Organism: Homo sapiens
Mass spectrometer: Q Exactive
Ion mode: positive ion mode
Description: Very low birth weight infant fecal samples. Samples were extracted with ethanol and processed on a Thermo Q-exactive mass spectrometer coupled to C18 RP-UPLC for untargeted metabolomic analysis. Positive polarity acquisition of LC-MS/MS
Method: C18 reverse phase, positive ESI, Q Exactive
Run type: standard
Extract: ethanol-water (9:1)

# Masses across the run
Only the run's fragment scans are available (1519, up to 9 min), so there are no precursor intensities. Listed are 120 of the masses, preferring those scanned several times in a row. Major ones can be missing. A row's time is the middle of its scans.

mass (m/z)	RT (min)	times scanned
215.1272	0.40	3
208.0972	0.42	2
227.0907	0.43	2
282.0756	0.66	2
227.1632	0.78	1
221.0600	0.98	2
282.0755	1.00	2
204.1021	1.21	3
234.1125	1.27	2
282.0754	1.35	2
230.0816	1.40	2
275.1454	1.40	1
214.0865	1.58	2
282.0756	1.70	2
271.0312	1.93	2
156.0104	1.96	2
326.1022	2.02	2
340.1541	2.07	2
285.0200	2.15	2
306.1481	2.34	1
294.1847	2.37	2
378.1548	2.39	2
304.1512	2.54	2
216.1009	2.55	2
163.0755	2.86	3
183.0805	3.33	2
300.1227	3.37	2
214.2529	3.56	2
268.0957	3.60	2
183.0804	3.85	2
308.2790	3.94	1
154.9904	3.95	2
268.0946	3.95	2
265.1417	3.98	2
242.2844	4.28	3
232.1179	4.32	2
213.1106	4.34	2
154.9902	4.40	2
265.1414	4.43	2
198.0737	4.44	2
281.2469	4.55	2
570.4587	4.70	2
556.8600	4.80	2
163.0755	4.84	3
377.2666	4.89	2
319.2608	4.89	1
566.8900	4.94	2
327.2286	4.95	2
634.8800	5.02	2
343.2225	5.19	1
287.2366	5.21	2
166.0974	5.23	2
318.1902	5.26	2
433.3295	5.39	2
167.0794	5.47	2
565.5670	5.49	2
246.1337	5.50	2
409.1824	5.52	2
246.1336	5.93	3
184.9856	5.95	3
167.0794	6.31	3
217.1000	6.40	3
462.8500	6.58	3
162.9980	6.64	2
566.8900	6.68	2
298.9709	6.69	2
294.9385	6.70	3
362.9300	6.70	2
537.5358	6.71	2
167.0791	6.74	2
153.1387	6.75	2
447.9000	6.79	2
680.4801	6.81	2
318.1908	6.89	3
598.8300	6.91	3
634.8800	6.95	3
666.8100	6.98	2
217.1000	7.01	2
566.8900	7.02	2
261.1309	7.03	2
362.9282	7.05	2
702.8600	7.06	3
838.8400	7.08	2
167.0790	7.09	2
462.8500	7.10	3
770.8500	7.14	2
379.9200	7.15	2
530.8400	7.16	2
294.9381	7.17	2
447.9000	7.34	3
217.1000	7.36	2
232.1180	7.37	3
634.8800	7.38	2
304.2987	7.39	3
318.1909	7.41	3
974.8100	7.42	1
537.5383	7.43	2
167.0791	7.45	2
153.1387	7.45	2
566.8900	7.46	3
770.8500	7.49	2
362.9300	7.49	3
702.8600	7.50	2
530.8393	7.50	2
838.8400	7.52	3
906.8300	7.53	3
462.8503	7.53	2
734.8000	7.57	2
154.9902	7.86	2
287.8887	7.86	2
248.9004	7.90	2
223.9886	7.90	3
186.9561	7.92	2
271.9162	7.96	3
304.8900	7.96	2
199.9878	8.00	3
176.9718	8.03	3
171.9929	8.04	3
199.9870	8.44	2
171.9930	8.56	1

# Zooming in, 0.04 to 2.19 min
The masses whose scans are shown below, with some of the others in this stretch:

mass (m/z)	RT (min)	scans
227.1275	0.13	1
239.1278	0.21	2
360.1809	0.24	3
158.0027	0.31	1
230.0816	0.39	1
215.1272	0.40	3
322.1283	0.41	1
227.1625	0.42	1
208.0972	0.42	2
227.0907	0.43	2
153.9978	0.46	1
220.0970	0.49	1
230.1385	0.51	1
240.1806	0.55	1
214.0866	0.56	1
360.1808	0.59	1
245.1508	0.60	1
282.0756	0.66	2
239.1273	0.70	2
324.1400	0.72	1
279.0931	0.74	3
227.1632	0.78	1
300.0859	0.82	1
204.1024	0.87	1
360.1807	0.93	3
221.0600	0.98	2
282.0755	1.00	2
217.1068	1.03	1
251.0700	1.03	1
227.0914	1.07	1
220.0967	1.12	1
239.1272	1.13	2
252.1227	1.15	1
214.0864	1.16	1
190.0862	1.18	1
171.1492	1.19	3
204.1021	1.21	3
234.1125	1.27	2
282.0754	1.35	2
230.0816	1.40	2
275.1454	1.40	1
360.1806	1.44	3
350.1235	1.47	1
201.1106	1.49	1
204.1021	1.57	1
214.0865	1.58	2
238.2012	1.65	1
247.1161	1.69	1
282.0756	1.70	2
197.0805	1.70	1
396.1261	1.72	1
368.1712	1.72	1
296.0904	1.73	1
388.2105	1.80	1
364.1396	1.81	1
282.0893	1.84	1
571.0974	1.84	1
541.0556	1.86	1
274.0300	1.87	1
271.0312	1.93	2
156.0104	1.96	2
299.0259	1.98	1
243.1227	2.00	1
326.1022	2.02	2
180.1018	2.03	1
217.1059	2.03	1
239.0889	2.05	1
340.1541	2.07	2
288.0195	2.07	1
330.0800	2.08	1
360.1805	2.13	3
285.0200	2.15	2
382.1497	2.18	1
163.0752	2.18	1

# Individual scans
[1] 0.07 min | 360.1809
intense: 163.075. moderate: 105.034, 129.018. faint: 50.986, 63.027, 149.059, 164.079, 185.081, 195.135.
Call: Likely formula C20H22O5 ([M+NH4]+, ion C20H26NO5+). Likely class: Benzene and substituted derivatives.
Peak assignments:
105.034 C7H5O+
129.018 C5H5O4+
149.059 C9H9O2+
163.075 C10H11O2+
185.081 C9H13O4+

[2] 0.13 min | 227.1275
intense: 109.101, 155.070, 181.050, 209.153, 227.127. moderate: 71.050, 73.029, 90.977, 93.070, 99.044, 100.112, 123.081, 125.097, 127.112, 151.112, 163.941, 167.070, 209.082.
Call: Ion formula C12H19O4+; adduct and structure open.
Peak assignments:
71.050 C4H7O+
73.029 C3H5O2+
93.070 C7H9+
99.044 C5H7O2+
109.101 C8H13+
123.081 C8H11O+
125.097 C8H13O+
127.112 C8H15O+
151.112 C10H15O+ (loss of C2H4O3)
155.070 C8H11O3+ (loss of C4H8O)
167.070 C9H11O3+ (loss of C3H8O)
227.127 C12H19O4+ precursor

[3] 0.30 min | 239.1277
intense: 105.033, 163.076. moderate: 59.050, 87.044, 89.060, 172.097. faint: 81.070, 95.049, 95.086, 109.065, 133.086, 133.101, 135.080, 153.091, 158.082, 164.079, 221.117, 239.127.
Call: Likely formula C13H18O4 ([M+H]+, ion C13H19O4+).
Peak assignments:
59.050 C3H7O+
81.070 C6H9+
87.044 C4H7O2+
89.060 C4H9O2+
95.049 C6H7O+
95.086 C7H11+
105.033 C7H5O+
109.065 C7H9O+
133.086 C6H13O3+
133.101 C10H13+
135.080 C9H11O+
153.091 C9H13O2+ (loss of C4H6O2)
163.076 C10H11O2+ (loss of C3H8O2)
221.117 C13H17O3+ (loss of H2O)
239.127 C13H19O4+ precursor
Chance of each structure for C13H18O4 [M+H]+:
2-[2-(2-methoxyethoxy)ethoxy]-1-phenylethanone, COCCOCCOCC(=O)c1ccccc1: 0.14
1-(2-hydroxypropoxy)propan-2-yl benzoate, CC(O)COCC(C)OC(=O)c1ccccc1: 0.09
not listed: 0.77

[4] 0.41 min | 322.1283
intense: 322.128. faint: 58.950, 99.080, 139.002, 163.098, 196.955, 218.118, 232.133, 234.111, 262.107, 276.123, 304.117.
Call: Likely formula C16H19NO6 ([M+H]+, ion C16H20NO6+).
Peak assignments:
99.080 C6H11O+
163.098 C10H13NO+•
218.118 C13H16NO2+
232.133 C14H18NO2+ (loss of C2H2O4)
234.111 C13H16NO3+ (loss of C3H4O3)
262.107 C14H16NO4+ (loss of C2H4O2)
276.123 C15H18NO4+ (loss of CH2O2)
304.117 C16H18NO5+ (loss of H2O)
322.128 C16H20NO6+ precursor

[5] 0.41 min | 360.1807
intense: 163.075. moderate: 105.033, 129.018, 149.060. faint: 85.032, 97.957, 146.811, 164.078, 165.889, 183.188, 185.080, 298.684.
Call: Likely formula C20H22O5 ([M+NH4]+, ion C20H26NO5+). Likely class: Benzene and substituted derivatives.
Peak assignments:
105.033 C7H5O+
129.018 C5H5O4+
149.060 C9H9O2+
163.075 C10H11O2+
185.080 C9H13O4+

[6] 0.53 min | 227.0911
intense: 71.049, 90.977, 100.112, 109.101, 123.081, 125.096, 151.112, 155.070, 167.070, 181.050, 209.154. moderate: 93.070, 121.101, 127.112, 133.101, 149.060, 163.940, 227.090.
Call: Likely formula C11H14O5 ([M+H]+, ion C11H15O5+).
Peak assignments:
71.049 C4H7O+
93.070 C7H9+
109.101 C8H13+
121.101 C9H13+
123.081 C8H11O+
125.096 C8H13O+
127.112 C8H15O+ (loss of C3O4)
149.060 C9H9O2+ (loss of C2H6O3)
155.070 C8H11O3+ (loss of C3H4O2)
167.070 C9H11O3+ (loss of C2H4O2)
181.050 C9H9O4+ (loss of C2H6O)
227.090 C11H15O5+ precursor
Chance of each structure for C11H14O5 [M+H]+:
COc1cc(C(=O)CCO)cc(OC)c1O: 0.11
not listed: 0.89

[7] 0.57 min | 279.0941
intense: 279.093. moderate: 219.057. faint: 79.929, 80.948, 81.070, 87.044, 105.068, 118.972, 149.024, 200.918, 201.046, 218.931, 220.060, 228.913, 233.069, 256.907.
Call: Tentative composition C18H16OP+. This scan alone may not settle the call.

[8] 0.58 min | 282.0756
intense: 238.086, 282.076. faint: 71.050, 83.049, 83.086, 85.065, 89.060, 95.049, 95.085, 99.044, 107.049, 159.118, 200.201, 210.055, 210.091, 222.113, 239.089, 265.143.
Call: Likely formula C16H11NO4 ([M+H]+, ion C16H12NO4+).
Peak assignments:
95.049 C6H7O+
210.055 C13H8NO2+ (loss of C3H4O2)
210.091 C14H12NO+ (loss of C2O3)
238.086 C15H12NO2+ (loss of CO2)
282.076 C16H12NO4+ precursor

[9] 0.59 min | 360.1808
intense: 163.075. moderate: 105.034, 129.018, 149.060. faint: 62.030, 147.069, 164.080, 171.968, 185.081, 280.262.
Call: Likely formula C20H22O5 ([M+NH4]+, ion C20H26NO5+). Likely class: Benzene and substituted derivatives.
Peak assignments:
105.034 C7H5O+
129.018 C5H5O4+
149.060 C9H9O2+
163.075 C10H11O2+
185.081 C9H13O4+

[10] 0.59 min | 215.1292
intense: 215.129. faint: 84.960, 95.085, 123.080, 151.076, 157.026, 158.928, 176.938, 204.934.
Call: Tentative composition C11H19O4+. This scan alone may not settle the call.

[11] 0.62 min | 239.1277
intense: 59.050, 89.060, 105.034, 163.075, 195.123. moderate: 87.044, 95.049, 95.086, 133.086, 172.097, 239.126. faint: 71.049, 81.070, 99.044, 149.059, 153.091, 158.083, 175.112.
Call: Likely formula C13H18O4 ([M+H]+, ion C13H19O4+). Likely class: Benzene and substituted derivatives.
Peak assignments:
59.050 C3H7O+
71.049 C4H7O+
81.070 C6H9+
87.044 C4H7O2+
89.060 C4H9O2+
95.049 C6H7O+
95.086 C7H11+
99.044 C5H7O2+
105.034 C7H5O+
133.086 C6H13O3+
149.059 C9H9O2+ (loss of C4H10O2)
153.091 C9H13O2+ (loss of C4H6O2)
163.075 C10H11O2+ (loss of C3H8O2)
175.112 C12H15O+ (loss of CH2O2 + H2O)
239.126 C13H19O4+ precursor

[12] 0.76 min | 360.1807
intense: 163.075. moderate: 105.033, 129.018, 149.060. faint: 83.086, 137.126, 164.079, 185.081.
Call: Likely formula C20H22O5 ([M+NH4]+, ion C20H26NO5+). Likely class: Benzene and substituted derivatives.
Peak assignments:
105.033 C7H5O+
129.018 C5H5O4+
149.060 C9H9O2+
163.075 C10H11O2+
185.081 C9H13O4+

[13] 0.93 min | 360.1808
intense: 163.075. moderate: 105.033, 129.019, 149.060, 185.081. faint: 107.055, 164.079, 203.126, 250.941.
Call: Likely formula C20H22O5 ([M+NH4]+, ion C20H26NO5+). Likely class: Benzene and substituted derivatives.
Peak assignments:
105.033 C7H5O+
129.019 C5H5O4+
149.060 C9H9O2+
163.075 C10H11O2+
185.081 C9H13O4+

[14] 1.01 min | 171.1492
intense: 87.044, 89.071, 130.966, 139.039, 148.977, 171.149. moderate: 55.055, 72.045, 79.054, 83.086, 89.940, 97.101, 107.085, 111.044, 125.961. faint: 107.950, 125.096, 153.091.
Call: Ion formula C9H19N2O+; adduct and structure open. This scan alone may not settle the call.

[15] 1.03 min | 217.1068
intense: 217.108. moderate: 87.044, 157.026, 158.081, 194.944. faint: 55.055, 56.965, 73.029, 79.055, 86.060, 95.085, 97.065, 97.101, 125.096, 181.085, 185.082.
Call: Tentative composition C10H17O5+. This scan alone may not settle the call.

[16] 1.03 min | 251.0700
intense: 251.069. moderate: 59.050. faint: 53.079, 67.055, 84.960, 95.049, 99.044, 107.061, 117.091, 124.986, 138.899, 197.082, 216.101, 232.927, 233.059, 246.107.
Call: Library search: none. Tentative formulas, best first: C11H12ClN4O+, score 0.08. Losses from the precursor: H2O to 233.059. Low-mass fragments fit 67.055 C5H7+, 59.050 C3H7O+.

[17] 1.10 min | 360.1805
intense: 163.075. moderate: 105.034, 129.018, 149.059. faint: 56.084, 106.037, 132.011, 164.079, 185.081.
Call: Likely formula C20H22O5 ([M+NH4]+, ion C20H26NO5+).
Peak assignments:
105.034 C7H5O+
129.018 C5H5O4+
149.059 C9H9O2+
163.075 C10H11O2+
185.081 C9H13O4+

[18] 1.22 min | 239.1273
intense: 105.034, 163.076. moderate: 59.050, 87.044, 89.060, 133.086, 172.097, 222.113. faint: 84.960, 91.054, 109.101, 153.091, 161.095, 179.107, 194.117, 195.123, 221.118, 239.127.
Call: Likely formula C13H18O4 ([M+H]+, ion C13H19O4+).
Peak assignments:
59.050 C3H7O+
87.044 C4H7O2+
89.060 C4H9O2+
91.054 C7H7+
105.034 C7H5O+
109.101 C8H13+
133.086 C6H13O3+
153.091 C9H13O2+ (loss of C4H6O2)
161.095 C11H13O+ (loss of C2H6O3)
163.076 C10H11O2+ (loss of C3H8O2)
179.107 C11H15O2+ (loss of C2H4O2)
221.118 C13H17O3+ (loss of H2O)
239.127 C13H19O4+ precursor
Chance of each structure for C13H18O4 [M+H]+:
2-[2-(2-methoxyethoxy)ethoxy]-1-phenylethanone, COCCOCCOCC(=O)c1ccccc1: 0.14
1-(2-hydroxypropoxy)propan-2-yl benzoate, CC(O)COCC(C)OC(=O)c1ccccc1: 0.09
not listed: 0.77

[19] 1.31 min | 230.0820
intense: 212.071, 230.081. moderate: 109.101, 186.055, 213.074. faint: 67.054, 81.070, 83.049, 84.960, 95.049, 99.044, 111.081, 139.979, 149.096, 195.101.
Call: Likely formula C13H11NO3 ([M+H]+, ion C13H12NO3+).
Peak assignments:
67.054 C5H7+
83.049 C5H7O+
95.049 C6H7O+
99.044 C5H7O2+
186.055 C11H8NO2+ (loss of C2H4O)
212.071 C13H10NO2+ (loss of H2O)
230.081 C13H12NO3+ precursor

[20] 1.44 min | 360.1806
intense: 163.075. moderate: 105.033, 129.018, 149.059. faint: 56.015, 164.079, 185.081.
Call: Likely formula C20H22O5 ([M+NH4]+, ion C20H26NO5+). Likely class: Benzene and substituted derivatives.
Peak assignments:
105.033 C7H5O+
129.018 C5H5O4+
149.059 C9H9O2+
163.075 C10H11O2+
185.081 C9H13O4+

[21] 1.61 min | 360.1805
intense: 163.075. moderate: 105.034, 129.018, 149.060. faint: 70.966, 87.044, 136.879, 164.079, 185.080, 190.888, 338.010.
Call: Likely formula C20H22O5 ([M+NH4]+, ion C20H26NO5+). Likely class: Benzene and substituted derivatives.
Peak assignments:
87.044 C4H7O2+
105.034 C7H5O+
129.018 C5H5O4+
149.060 C9H9O2+
163.075 C10H11O2+
185.080 C9H13O4+

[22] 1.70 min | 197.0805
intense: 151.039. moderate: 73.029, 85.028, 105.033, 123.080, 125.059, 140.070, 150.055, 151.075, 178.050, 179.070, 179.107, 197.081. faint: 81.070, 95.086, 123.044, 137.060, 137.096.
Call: Likely formula C10H12O4 ([M+H]+, ion C10H13O4+).
Peak assignments:
73.029 C3H5O2+
81.070 C6H9+
85.028 C4H5O2+
95.086 C7H11+
105.033 C7H5O+ (loss of C3H8O3)
123.044 C7H7O2+ (loss of C3H6O2)
123.080 C8H11O+ (loss of C2H2O3)
125.059 C7H9O2+ (loss of C3H4O2)
137.060 C8H9O2+ (loss of C2H4O2)
151.039 C8H7O3+ (loss of C2H6O)
151.075 C9H11O2+ (loss of CH2O2)
179.070 C10H11O3+ (loss of H2O)
197.081 C10H13O4+ precursor

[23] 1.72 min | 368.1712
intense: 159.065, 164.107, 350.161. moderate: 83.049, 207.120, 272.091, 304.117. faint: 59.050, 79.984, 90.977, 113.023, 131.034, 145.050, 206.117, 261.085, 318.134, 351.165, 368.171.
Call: Likely formula C18H25NO7 ([M+H]+, ion C18H26NO7+).
Peak assignments:
59.050 C3H7O+
83.049 C5H7O+
113.023 C5H5O3+
131.034 C5H7O4+
145.050 C6H9O4+
159.065 C7H11O4+
164.107 C10H14NO+
206.117 C12H16NO2+
272.091 C15H14NO4+
304.117 C16H18NO5+
318.134 C17H20NO5+
350.161 C18H24NO6+ (loss of H2O)
368.171 C18H26NO7+ precursor

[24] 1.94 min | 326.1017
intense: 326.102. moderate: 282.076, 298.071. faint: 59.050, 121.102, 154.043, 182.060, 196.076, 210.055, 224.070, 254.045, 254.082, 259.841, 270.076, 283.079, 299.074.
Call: Ion formula C18H16NO5+; adduct and structure open.
Peak assignments:
59.050 C3H7O+
196.076 C13H10NO+
210.055 C13H8NO2+
254.045 C14H8NO4+ (loss of C4H8O)
270.076 C15H12NO4+ (loss of C3H4O)
282.076 C16H12NO4+ (loss of C2H4O)
298.071 C16H12NO5+ (loss of C2H4)
326.102 C18H16NO5+ precursor

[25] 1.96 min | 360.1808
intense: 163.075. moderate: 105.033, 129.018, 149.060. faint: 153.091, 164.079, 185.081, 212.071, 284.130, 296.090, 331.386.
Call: Likely formula C20H22O5 ([M+NH4]+, ion C20H26NO5+). Likely class: Benzene and substituted derivatives.
Peak assignments:
105.033 C7H5O+
129.018 C5H5O4+
149.060 C9H9O2+
163.075 C10H11O2+
185.081 C9H13O4+
212.071 C13H10NO2+
284.130 C17H18NO3+ (loss of C3H8O2)

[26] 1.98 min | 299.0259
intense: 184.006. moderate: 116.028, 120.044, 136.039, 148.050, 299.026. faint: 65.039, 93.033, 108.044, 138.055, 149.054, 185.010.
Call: Likely formula C10H10N4O3S2 ([M+H]+, ion C10H11N4O3S2+).
Peak assignments:
65.039 C5H5+
93.033 C6H5O+
108.044 C6H6NO+
116.028 C3H6N3S+
120.044 C7H6NO+
136.039 C7H6NO2+
138.055 C7H8NO2+
148.050 C7H6N3O+
184.006 C7H6NO3S+
299.026 C10H11N4O3S2+ precursor
Chance of each structure for C10H10N4O3S2 [M+H]+:
Cc1nnc(NS(=O)(=O)c2ccc(NC=O)cc2)s1 (in silico): 0.22
not listed: 0.78

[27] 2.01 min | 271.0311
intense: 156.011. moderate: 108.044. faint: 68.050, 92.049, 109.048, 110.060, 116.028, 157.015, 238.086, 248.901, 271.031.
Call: C9H10N4O2S2, seen as [M+H]+. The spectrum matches sulfamethizole, Cc1nnc(NS(=O)(=O)c2ccc(N)cc2)s1 (MSI level 2).
Peak assignments:
92.049 C6H6N+ (piece *c1ccc(N)cc1)
108.044 C6H6NO+
110.060 C6H8NO+
116.028 C3H6N3S+
156.011 C6H6NO2S+ (piece *S(=O)(=O)c1ccc(N)cc1)
271.031 C9H11N4O2S2+ precursor

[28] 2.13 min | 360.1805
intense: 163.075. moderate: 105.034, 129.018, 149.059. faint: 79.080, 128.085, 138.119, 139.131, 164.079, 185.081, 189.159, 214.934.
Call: Likely formula C20H22O5 ([M+NH4]+, ion C20H26NO5+). Likely class: Benzene and substituted derivatives.
Peak assignments:
105.034 C7H5O+
129.018 C5H5O4+
149.059 C9H9O2+
163.075 C10H11O2+
185.081 C9H13O4+

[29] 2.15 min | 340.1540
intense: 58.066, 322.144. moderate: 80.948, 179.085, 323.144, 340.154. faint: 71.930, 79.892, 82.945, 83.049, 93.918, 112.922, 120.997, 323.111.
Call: Ion formula C20H22NO4+; adduct and structure open.
Peak assignments:
58.066 C3H8N+
83.049 C5H7O+
179.085 C14H11+
322.144 C20H20NO3+ (loss of H2O)
340.154 C20H22NO4+ precursor

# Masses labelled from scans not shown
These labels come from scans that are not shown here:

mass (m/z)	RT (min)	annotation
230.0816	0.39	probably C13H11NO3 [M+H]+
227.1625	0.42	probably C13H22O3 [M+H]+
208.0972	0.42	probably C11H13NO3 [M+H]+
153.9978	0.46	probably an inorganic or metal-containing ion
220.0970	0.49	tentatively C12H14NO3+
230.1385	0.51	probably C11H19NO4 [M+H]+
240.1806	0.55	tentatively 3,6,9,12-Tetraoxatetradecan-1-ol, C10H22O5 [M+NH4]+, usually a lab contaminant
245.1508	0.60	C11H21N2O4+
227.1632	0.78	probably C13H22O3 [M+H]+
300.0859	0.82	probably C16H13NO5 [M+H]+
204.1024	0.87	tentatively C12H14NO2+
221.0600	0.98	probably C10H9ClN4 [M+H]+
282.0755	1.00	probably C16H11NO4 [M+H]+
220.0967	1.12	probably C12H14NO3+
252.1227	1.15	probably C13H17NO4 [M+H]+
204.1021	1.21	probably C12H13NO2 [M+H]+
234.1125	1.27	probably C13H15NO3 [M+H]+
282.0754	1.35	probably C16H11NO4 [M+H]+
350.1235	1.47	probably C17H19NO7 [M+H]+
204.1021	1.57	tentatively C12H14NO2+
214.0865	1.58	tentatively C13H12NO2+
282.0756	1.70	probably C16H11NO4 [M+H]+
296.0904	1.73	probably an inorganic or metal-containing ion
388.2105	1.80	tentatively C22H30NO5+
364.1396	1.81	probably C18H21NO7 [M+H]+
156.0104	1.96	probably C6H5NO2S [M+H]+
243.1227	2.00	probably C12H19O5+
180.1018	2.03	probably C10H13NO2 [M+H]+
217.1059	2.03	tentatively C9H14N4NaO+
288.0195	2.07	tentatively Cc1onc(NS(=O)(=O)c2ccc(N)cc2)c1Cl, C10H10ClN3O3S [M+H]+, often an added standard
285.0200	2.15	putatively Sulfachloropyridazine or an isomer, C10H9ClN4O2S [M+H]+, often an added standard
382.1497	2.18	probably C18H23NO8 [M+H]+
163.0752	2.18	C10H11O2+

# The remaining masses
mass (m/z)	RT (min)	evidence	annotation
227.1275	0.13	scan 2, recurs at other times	C12H19O4+ (perhaps background, or a peak's tail)
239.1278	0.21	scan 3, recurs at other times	probably C13H18O4 [M+H]+ (perhaps background, or a peak's tail)
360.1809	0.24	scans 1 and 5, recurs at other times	probably C20H22O5 [M+NH4]+ (perhaps background, or a peak's tail)
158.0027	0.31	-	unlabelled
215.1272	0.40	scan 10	tentatively C11H19O4+
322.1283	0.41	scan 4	probably C16H19NO6 [M+H]+
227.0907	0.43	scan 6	probably C11H14O5 [M+H]+
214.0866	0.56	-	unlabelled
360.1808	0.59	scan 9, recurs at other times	probably C20H22O5 [M+NH4]+ (perhaps background, or a peak's tail)
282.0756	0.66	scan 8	probably C16H11NO4 [M+H]+
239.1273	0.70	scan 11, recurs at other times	probably C13H18O4 [M+H]+ (perhaps background, or a peak's tail)
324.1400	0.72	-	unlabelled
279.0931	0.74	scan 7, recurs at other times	tentatively C18H16OP+ (perhaps background, or a peak's tail)
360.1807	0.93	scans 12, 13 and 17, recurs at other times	probably C20H22O5 [M+NH4]+ (perhaps background, or a peak's tail)
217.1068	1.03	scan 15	tentatively C10H17O5+
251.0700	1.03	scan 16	unlabelled
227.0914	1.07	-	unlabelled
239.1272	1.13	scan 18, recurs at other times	probably C13H18O4 [M+H]+ (perhaps background, or a peak's tail)
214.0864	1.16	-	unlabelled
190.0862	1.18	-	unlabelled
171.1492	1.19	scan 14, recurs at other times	probably C9H19N2O+ (perhaps background, or a peak's tail)
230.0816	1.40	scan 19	probably C13H11NO3 [M+H]+
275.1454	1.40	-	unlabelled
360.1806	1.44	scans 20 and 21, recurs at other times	probably C20H22O5 [M+NH4]+ (perhaps background, or a peak's tail)
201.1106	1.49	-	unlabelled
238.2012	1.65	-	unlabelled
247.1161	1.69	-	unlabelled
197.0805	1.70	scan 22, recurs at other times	probably C10H12O4 [M+H]+ (perhaps background, or a peak's tail)
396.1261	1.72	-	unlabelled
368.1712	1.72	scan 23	probably C18H25NO7 [M+H]+
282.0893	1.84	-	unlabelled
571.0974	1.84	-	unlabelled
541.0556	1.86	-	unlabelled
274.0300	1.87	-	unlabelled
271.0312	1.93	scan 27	putatively sulfamethizole, C9H10N4O2S2 [M+H]+, often an added standard
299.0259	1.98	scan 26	probably C10H10N4O3S2 [M+H]+
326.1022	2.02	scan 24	C18H16NO5+
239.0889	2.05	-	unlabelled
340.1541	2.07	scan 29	C20H22NO4+
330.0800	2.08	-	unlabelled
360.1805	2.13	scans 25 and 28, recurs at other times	probably C20H22O5 [M+NH4]+ (perhaps background, or a peak's tail)